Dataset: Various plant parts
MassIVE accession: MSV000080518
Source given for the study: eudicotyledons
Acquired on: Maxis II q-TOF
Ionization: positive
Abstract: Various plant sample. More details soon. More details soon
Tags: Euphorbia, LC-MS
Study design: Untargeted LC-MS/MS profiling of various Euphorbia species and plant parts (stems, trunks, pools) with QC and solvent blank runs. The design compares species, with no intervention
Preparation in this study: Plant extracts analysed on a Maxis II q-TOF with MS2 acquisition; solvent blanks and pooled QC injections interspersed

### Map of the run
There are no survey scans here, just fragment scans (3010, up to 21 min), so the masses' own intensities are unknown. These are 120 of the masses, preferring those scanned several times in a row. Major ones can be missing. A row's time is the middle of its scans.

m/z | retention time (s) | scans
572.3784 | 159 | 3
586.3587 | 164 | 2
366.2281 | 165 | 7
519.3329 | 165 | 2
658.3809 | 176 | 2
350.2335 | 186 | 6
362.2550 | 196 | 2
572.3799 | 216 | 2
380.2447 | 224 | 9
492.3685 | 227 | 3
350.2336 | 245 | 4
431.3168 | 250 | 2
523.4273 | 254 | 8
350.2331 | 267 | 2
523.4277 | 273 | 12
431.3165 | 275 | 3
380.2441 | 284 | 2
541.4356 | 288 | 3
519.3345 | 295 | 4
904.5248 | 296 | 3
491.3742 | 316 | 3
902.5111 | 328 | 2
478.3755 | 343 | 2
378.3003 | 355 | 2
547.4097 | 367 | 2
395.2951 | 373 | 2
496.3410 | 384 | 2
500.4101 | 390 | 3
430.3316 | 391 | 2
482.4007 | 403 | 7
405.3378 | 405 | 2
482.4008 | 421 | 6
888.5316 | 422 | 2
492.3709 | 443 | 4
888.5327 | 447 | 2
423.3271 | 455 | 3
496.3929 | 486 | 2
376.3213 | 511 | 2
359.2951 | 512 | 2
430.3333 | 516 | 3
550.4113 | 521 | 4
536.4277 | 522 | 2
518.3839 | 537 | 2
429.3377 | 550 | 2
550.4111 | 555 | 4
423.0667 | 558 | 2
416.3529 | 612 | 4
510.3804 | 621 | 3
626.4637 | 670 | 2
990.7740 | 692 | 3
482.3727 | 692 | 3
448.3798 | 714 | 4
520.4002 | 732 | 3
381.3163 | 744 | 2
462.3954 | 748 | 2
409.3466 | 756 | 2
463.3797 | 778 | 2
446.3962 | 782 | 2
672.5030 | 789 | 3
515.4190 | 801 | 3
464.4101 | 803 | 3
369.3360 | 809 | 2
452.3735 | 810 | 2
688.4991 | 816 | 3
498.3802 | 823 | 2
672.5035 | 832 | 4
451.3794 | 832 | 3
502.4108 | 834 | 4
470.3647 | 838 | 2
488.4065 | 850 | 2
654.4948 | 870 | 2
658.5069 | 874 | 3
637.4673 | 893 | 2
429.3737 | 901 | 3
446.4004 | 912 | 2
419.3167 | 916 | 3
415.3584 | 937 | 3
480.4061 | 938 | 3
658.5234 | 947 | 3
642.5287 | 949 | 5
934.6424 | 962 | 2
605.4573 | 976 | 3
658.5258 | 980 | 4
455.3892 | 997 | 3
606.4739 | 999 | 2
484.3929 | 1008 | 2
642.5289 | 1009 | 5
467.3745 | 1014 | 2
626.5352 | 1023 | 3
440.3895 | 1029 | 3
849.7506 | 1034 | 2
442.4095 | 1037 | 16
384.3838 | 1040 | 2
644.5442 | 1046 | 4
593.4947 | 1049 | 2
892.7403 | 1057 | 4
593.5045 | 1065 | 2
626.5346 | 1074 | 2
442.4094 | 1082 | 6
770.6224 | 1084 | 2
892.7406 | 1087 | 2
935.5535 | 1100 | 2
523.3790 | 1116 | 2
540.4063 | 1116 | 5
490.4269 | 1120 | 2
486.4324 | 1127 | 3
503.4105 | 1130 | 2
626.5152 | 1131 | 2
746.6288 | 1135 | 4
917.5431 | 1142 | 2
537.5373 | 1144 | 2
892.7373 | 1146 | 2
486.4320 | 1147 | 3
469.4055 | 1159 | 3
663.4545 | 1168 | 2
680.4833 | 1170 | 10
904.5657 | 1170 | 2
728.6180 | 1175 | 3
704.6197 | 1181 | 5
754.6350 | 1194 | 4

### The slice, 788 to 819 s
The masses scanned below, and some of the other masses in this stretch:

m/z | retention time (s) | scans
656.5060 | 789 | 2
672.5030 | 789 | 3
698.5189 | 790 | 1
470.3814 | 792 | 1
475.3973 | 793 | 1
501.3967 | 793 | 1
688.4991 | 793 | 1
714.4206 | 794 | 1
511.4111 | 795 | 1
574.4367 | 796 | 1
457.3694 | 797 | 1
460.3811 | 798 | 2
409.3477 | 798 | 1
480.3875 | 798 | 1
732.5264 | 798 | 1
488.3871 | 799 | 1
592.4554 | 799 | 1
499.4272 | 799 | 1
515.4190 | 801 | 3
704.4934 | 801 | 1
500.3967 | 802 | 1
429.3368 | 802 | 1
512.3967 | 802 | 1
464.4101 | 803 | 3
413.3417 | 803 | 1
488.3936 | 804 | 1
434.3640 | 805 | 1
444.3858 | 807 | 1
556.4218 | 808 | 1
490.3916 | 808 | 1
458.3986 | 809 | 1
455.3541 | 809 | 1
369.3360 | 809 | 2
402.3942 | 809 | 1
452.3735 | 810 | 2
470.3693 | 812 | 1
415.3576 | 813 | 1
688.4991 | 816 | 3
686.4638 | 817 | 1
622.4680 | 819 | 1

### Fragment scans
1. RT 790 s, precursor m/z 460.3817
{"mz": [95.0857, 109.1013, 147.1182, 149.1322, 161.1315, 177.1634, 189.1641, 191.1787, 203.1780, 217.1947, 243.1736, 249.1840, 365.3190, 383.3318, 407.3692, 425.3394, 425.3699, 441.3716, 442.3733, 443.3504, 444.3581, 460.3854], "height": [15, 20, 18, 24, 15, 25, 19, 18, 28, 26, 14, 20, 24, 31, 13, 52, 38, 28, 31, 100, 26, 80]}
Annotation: By mass alone: 109.1013 C8H13+, 95.0857 C7H11+.

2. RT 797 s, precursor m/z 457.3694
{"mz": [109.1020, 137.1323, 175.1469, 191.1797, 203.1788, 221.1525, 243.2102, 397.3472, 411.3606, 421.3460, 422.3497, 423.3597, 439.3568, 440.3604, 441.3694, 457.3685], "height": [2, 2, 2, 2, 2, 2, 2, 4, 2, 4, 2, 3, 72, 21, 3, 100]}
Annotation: Composition C30H49O3+; not identified further. Likely class: Prenol lipids.
Annotated peaks:
457.3685 C30H49O3+ precursor
439.3568 C30H47O2+ (loss of H2O)
421.3460 C30H45O+ (loss of 2 H2O)
397.3472 C28H45O+ (loss of C2H4O2)

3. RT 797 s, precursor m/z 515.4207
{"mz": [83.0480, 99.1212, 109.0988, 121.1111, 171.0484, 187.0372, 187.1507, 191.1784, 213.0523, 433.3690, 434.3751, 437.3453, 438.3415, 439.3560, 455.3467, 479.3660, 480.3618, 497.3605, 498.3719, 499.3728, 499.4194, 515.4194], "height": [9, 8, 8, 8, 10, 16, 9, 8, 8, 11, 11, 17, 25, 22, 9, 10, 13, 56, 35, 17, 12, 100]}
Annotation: Not annotated.

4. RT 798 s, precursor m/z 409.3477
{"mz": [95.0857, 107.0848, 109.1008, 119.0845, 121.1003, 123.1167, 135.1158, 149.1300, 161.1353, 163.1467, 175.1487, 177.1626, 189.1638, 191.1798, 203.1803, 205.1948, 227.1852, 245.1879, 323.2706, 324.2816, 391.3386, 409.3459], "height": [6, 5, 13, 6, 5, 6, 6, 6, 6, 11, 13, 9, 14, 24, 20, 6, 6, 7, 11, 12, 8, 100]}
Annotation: Composition C29H45O+; not identified further.
Annotated peaks:
409.3459 C29H45O+ precursor
324.2816 C24H36+•
205.1948 C15H25+
203.1803 C15H23+
191.1798 C14H23+
189.1638 C14H21+
109.1008 C8H13+
107.0848 C8H11+
95.0857 C7H11+

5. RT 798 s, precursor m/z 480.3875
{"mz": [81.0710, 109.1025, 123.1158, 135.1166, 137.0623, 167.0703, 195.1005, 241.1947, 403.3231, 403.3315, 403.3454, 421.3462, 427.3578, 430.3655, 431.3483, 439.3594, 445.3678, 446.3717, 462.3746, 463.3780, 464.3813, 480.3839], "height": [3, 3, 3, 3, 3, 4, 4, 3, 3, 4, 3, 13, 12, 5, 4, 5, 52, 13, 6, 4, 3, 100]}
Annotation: Mass differences fit H2O to 462.3746.

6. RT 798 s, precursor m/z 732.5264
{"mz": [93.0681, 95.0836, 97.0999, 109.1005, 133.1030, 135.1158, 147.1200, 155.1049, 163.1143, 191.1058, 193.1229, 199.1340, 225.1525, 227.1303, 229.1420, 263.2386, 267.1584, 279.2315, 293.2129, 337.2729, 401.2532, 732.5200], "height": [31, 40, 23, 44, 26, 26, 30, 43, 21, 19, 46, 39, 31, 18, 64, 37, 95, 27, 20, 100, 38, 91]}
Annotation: By mass alone: 109.1005 C8H13+.

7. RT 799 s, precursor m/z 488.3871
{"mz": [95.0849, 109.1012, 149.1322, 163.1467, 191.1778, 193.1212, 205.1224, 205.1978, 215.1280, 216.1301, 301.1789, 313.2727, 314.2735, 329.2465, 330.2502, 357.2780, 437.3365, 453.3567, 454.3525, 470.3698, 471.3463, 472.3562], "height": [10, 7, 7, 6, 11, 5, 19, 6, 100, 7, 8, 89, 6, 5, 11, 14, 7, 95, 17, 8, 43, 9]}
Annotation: By mass alone: 109.1012 C8H13+, 95.0849 C7H11+.

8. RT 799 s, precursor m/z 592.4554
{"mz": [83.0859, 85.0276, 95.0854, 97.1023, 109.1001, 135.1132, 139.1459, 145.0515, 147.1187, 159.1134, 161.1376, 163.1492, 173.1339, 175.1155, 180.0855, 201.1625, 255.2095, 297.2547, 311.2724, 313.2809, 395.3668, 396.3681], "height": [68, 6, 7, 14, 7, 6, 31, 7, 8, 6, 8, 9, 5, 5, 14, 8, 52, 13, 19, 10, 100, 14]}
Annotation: By mass alone: 95.0854 C7H11+, 85.0276 C4H5O2+, 83.0859 C6H11+. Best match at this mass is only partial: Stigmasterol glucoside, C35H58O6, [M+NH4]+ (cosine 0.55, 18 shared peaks).

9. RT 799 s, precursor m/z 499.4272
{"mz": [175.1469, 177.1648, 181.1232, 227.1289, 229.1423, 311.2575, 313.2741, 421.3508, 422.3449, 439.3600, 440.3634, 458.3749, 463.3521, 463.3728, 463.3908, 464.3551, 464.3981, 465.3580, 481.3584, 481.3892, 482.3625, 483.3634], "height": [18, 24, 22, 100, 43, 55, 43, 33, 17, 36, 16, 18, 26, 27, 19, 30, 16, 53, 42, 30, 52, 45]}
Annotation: Unassigned.

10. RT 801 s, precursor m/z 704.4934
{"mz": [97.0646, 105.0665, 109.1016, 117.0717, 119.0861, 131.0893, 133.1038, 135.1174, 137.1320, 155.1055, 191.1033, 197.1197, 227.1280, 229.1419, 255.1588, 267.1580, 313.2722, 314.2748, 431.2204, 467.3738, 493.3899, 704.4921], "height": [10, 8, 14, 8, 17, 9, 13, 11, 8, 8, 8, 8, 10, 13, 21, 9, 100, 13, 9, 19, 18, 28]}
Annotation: Tentative composition C37H70NO11+.
Annotated peaks:
704.4921 C37H70NO11+ precursor
493.3899 C30H53O5+
467.3738 C28H51O5+
313.2722 C19H37O3+
267.1580 C15H23O4+
255.1588 C14H23O4+
227.1280 C12H19O4+
137.1320 C10H17+
119.0861 C9H11+
109.1016 C8H13+
97.0646 C6H9O+

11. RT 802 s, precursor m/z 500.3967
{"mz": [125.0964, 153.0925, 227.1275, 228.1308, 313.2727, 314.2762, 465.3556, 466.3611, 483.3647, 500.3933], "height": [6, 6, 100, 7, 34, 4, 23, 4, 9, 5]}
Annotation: Likely formula C28H50O6 ([M+NH4]+, ion C28H54NO6+). Likely class: Glycerolipids.
Annotated peaks:
500.3933 C28H54NO6+ precursor
465.3556 C28H49O5+ (loss of H2O + NH3)
313.2727 C19H37O3+ (loss of C9H17NO3)
227.1275 C12H19O4+
125.0964 C8H13O+

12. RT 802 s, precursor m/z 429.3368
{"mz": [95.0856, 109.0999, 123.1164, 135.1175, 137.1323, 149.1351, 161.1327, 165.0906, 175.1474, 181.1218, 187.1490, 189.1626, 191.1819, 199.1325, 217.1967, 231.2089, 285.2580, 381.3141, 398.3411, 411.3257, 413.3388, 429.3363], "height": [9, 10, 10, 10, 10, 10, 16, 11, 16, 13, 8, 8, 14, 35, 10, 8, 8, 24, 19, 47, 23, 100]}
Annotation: Composition C28H45O3+; not identified further.
Annotated peaks:
429.3363 C28H45O3+ precursor
411.3257 C28H43O2+ (loss of H2O)
381.3141 C27H41O+ (loss of CH4O2)
285.2580 C21H33+ (loss of C7H12O3)
199.1325 C11H19O3+
187.1490 C14H19+
181.1218 C11H17O2+
165.0906 C10H13O2+
137.1323 C10H17+
95.0856 C7H11+

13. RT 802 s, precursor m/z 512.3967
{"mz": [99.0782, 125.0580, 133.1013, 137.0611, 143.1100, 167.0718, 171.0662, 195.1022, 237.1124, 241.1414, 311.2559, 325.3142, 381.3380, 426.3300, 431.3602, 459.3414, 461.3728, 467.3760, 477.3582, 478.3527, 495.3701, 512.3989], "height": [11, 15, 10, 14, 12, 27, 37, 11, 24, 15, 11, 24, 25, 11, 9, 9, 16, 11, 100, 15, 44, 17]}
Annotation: Mass differences fit NH3 to 495.3701, H2O + NH3 to 477.3582, CH3NO to 467.3760.

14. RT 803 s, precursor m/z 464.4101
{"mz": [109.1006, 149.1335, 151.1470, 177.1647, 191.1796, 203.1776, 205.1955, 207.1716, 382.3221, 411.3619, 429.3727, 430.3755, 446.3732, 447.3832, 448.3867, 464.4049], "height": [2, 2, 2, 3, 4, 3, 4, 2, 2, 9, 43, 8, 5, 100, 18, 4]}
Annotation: Likely formula C29H50O3 ([M+NH4]+, ion C29H54NO3+).
Annotated peaks:
464.4049 C29H54NO3+ precursor
447.3832 C29H51O3+ (loss of NH3)
429.3727 C29H49O2+ (loss of H2O + NH3)
411.3619 C29H47O+ (loss of 2 H2O + NH3)

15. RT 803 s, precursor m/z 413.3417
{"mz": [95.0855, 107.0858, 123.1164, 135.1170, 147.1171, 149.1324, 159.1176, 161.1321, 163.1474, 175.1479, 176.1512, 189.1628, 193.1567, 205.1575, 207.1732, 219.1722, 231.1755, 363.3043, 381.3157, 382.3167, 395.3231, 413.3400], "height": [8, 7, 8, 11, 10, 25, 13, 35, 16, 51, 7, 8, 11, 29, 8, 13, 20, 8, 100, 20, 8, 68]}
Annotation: Likely formula C28H44O2 ([M+H]+, ion C28H45O2+).
Ranked candidates for C28H44O2 [M+H]+:
0.42 COC1CCC2(C)C3=C(CCC2C1(C)C)C1(C)CCC(C(C)C=CC=O)C1(C)CC3
0.03 C#CC(C)(O)CCC(C)C1CCC2C3CC=C4CC(C)(O)CCC4(C)C3CCC12C
0.55 none of these
Annotated peaks:
413.3400 C28H45O2+ precursor
381.3157 C27H41O+ (loss of CH4O)
363.3043 C27H39+
231.1755 C16H23O+ (loss of C12H22O)
207.1732 C14H23O+
189.1628 C14H21+
159.1176 C12H15+
107.0858 C8H11+
95.0855 C7H11+

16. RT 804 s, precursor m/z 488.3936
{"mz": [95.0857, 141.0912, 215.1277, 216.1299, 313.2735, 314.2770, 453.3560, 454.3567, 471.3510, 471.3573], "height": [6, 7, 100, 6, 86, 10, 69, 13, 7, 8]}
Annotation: Tentative composition C27H54NO6+.
Annotated peaks:
453.3560 C27H49O5+ (loss of H2O + NH3)
313.2735 C19H37O3+ (loss of C8H17NO3)
215.1277 C11H19O4+
141.0912 C8H13O2+
95.0857 C7H11+

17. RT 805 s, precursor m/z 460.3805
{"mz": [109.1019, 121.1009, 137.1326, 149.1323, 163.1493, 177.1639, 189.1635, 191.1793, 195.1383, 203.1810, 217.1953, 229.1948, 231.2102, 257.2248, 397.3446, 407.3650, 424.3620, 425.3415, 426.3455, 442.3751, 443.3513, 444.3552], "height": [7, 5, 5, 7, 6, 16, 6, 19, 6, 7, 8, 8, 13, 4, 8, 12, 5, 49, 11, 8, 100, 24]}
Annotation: Likely formula C29H46O3 ([M+NH4]+, ion C29H50NO3+).
Annotated peaks:
443.3513 C29H47O3+ (loss of NH3)
425.3415 C29H45O2+ (loss of H2O + NH3)
397.3446 C28H45O+ (loss of CH5NO2)
231.2102 C17H27+
229.1948 C17H25+
217.1953 C16H25+
195.1383 C12H19O2+
191.1793 C14H23+
189.1635 C14H21+
177.1639 C13H21+
137.1326 C10H17+
109.1019 C8H13+

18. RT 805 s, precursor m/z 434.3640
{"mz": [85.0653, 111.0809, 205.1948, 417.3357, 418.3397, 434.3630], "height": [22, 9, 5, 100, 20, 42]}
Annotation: Tentative composition C27H48NO3+.
Annotated peaks:
434.3630 C27H48NO3+ precursor
417.3357 C27H45O3+ (loss of NH3)
205.1948 C15H25+
111.0809 C7H11O+
85.0653 C5H9O+

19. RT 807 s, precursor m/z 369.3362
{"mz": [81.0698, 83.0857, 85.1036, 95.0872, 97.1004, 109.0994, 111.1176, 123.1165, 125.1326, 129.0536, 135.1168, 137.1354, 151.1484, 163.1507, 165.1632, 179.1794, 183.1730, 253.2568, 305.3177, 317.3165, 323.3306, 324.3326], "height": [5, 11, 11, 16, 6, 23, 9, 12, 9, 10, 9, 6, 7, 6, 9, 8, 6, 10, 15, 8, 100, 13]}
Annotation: Tentative composition C23H45O3+.
Annotated peaks:
323.3306 C22H43O+ (loss of CH2O2)
179.1794 C13H23+ (loss of C10H22O3)
165.1632 C12H21+
151.1484 C11H19+
125.1326 C9H17+
111.1176 C8H15+
97.1004 C7H13+
83.0857 C6H11+
81.0698 C6H9+

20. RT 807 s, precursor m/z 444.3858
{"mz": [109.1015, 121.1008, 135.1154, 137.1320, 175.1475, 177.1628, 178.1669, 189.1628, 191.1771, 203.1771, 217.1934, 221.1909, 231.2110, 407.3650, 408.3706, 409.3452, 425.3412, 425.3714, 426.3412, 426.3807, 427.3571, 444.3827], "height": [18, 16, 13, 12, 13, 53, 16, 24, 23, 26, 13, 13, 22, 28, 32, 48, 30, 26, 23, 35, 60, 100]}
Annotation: Tentative composition C29H50NO2+.
Annotated peaks:
444.3827 C29H50NO2+ precursor
427.3571 C29H47O2+ (loss of NH3)
409.3452 C29H45O+ (loss of H2O + NH3)
231.2110 C17H27+
221.1909 C15H25O+
189.1628 C14H21+
177.1628 C13H21+
137.1320 C10H17+
109.1015 C8H13+

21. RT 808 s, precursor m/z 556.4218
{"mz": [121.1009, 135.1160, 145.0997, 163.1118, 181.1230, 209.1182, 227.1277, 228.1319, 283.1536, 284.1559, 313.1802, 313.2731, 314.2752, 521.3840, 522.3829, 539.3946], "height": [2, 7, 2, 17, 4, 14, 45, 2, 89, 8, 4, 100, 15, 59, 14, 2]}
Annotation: Tentative composition C31H58NO7+.
Annotated peaks:
521.3840 C31H53O6+ (loss of H2O + NH3)
313.2731 C19H37O3+
283.1536 C15H23O5+
227.1277 C12H19O4+
209.1182 C12H17O3+
181.1230 C11H17O2+
163.1118 C11H15O+

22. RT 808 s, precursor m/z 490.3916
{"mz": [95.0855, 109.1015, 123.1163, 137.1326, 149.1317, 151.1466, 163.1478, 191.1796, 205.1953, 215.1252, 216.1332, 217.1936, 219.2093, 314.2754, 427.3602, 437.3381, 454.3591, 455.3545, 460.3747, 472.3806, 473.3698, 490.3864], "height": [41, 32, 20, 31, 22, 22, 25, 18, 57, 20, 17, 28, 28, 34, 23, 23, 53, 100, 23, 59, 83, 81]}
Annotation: Tentative composition C30H52NO4+. This scan alone may not settle the call.

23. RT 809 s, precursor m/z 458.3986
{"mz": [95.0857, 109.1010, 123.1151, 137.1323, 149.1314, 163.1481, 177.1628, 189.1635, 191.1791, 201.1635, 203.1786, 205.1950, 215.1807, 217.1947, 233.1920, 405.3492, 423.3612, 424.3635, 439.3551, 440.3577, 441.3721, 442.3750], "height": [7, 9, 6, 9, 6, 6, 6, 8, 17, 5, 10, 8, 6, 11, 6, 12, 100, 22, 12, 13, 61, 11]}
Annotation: Likely formula C30H48O2 ([M+NH4]+, ion C30H52NO2+).
Annotated peaks:
441.3721 C30H49O2+ (loss of NH3)
423.3612 C30H47O+ (loss of H2O + NH3)
217.1947 C16H25+
205.1950 C15H25+
203.1786 C15H23+
201.1635 C15H21+
191.1791 C14H23+
189.1635 C14H21+
177.1628 C13H21+
137.1323 C10H17+
109.1010 C8H13+
95.0857 C7H11+

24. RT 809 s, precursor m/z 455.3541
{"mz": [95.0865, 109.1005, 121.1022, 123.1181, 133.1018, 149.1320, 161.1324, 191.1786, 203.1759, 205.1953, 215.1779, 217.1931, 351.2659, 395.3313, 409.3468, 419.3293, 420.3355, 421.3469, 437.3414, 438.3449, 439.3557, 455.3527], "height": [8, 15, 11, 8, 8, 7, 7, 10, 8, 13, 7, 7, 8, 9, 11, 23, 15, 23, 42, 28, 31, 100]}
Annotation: Likely formula C30H46O3 ([M+H]+, ion C30H47O3+).

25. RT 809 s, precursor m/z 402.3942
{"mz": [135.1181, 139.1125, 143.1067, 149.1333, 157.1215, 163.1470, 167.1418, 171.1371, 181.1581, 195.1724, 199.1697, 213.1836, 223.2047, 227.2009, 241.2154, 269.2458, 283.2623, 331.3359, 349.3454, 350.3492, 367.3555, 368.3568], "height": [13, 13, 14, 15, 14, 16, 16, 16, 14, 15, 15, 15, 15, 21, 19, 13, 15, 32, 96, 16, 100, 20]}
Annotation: Tentatively 10-hydroxytetracosanoic acid, CCCCCCCCCCCCCCC(O)CCCCCCCCC(=O)O or a related isomer (C24H48O3, [M+NH4]+). Likely class: Fatty Acyls.
Annotated peaks:
367.3555 C24H47O2+ (loss of H2O + NH3)
349.3454 C24H45O+ (loss of 2 H2O + NH3)
331.3359 C24H43+
199.1697 C12H23O2+
181.1581 C12H21O+
171.1371 C10H19O2+
157.1215 C9H17O2+
143.1067 C8H15O2+
139.1125 C9H15O+

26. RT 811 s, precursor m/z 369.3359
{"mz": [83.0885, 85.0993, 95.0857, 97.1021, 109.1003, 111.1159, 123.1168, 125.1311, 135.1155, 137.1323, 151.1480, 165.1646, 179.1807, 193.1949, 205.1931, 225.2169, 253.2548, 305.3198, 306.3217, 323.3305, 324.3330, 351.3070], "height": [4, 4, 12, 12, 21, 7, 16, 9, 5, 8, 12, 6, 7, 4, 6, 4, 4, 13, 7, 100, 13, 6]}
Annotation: Tentative composition C23H45O3+.
Annotated peaks:
323.3305 C22H43O+ (loss of CH2O2)
305.3198 C22H41+ (loss of CH2O2 + H2O)
193.1949 C14H25+ (loss of C9H20O3)
165.1646 C12H21+
151.1480 C11H19+
137.1323 C10H17+
111.1159 C8H15+
109.1003 C8H13+
97.1021 C7H13+
95.0857 C7H11+

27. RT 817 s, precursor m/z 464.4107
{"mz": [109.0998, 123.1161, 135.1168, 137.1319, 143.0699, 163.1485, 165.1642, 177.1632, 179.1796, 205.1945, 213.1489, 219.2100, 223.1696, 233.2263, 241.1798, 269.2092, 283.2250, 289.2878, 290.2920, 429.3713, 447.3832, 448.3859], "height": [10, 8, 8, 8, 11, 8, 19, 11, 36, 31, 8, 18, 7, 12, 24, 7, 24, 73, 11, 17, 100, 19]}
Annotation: Tentative composition C29H54NO3+.
Annotated peaks:
447.3832 C29H51O3+ (loss of NH3)
429.3713 C29H49O2+ (loss of H2O + NH3)
289.2878 C21H37+ (loss of C8H17NO3)
241.1798 C14H25O3+
233.2263 C17H29+
223.1696 C14H23O2+
219.2100 C16H27+
213.1489 C12H21O3+
205.1945 C15H25+
179.1796 C13H23+
177.1632 C13H21+
165.1642 C12H21+
143.0699 C7H11O3+
137.1319 C10H17+

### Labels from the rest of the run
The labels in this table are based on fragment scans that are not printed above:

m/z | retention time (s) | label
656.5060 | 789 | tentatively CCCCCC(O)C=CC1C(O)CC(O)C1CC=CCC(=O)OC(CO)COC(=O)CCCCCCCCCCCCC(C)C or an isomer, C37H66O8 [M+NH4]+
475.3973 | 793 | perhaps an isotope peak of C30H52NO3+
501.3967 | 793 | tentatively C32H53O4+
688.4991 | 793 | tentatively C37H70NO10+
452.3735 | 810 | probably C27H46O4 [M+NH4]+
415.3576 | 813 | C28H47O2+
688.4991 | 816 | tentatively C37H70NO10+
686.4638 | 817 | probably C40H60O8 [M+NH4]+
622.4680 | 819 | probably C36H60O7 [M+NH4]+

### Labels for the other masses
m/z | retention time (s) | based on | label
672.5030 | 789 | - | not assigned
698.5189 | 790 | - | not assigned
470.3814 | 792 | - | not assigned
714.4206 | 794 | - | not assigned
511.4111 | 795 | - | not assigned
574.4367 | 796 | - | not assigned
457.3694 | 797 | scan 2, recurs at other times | C30H49O3+ (perhaps background, or a peak's tail)
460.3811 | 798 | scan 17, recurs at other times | probably C29H46O3 [M+NH4]+ (perhaps background, or a peak's tail)
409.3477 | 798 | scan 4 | C29H45O+
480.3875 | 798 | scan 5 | not assigned
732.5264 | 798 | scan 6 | not assigned
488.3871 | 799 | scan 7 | not assigned
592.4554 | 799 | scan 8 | not assigned
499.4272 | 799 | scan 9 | not assigned
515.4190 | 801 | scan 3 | not assigned
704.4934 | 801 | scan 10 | tentatively C37H70NO11+
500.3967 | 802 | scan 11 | probably C28H50O6 [M+NH4]+
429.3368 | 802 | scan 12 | C28H45O3+
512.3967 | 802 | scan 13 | not assigned
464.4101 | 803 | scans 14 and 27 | probably C29H50O3 [M+NH4]+
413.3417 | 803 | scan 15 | probably C28H44O2 [M+H]+
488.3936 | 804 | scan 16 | tentatively C27H54NO6+
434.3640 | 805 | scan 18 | tentatively C27H48NO3+
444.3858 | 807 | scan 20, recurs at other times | tentatively C29H50NO2+ (perhaps background, or a peak's tail)
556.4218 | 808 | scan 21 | tentatively C31H58NO7+
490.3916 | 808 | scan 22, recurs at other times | tentatively C30H52NO4+ (perhaps background, or a peak's tail)
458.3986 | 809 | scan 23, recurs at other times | probably C30H48O2 [M+NH4]+ (perhaps background, or a peak's tail)
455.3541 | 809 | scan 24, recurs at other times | probably C30H46O3 [M+H]+ (perhaps background, or a peak's tail)
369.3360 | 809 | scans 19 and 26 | tentatively C23H45O3+
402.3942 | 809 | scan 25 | tentatively 10-hydroxytetracosanoic acid or an isomer, C24H48O3 [M+NH4]+
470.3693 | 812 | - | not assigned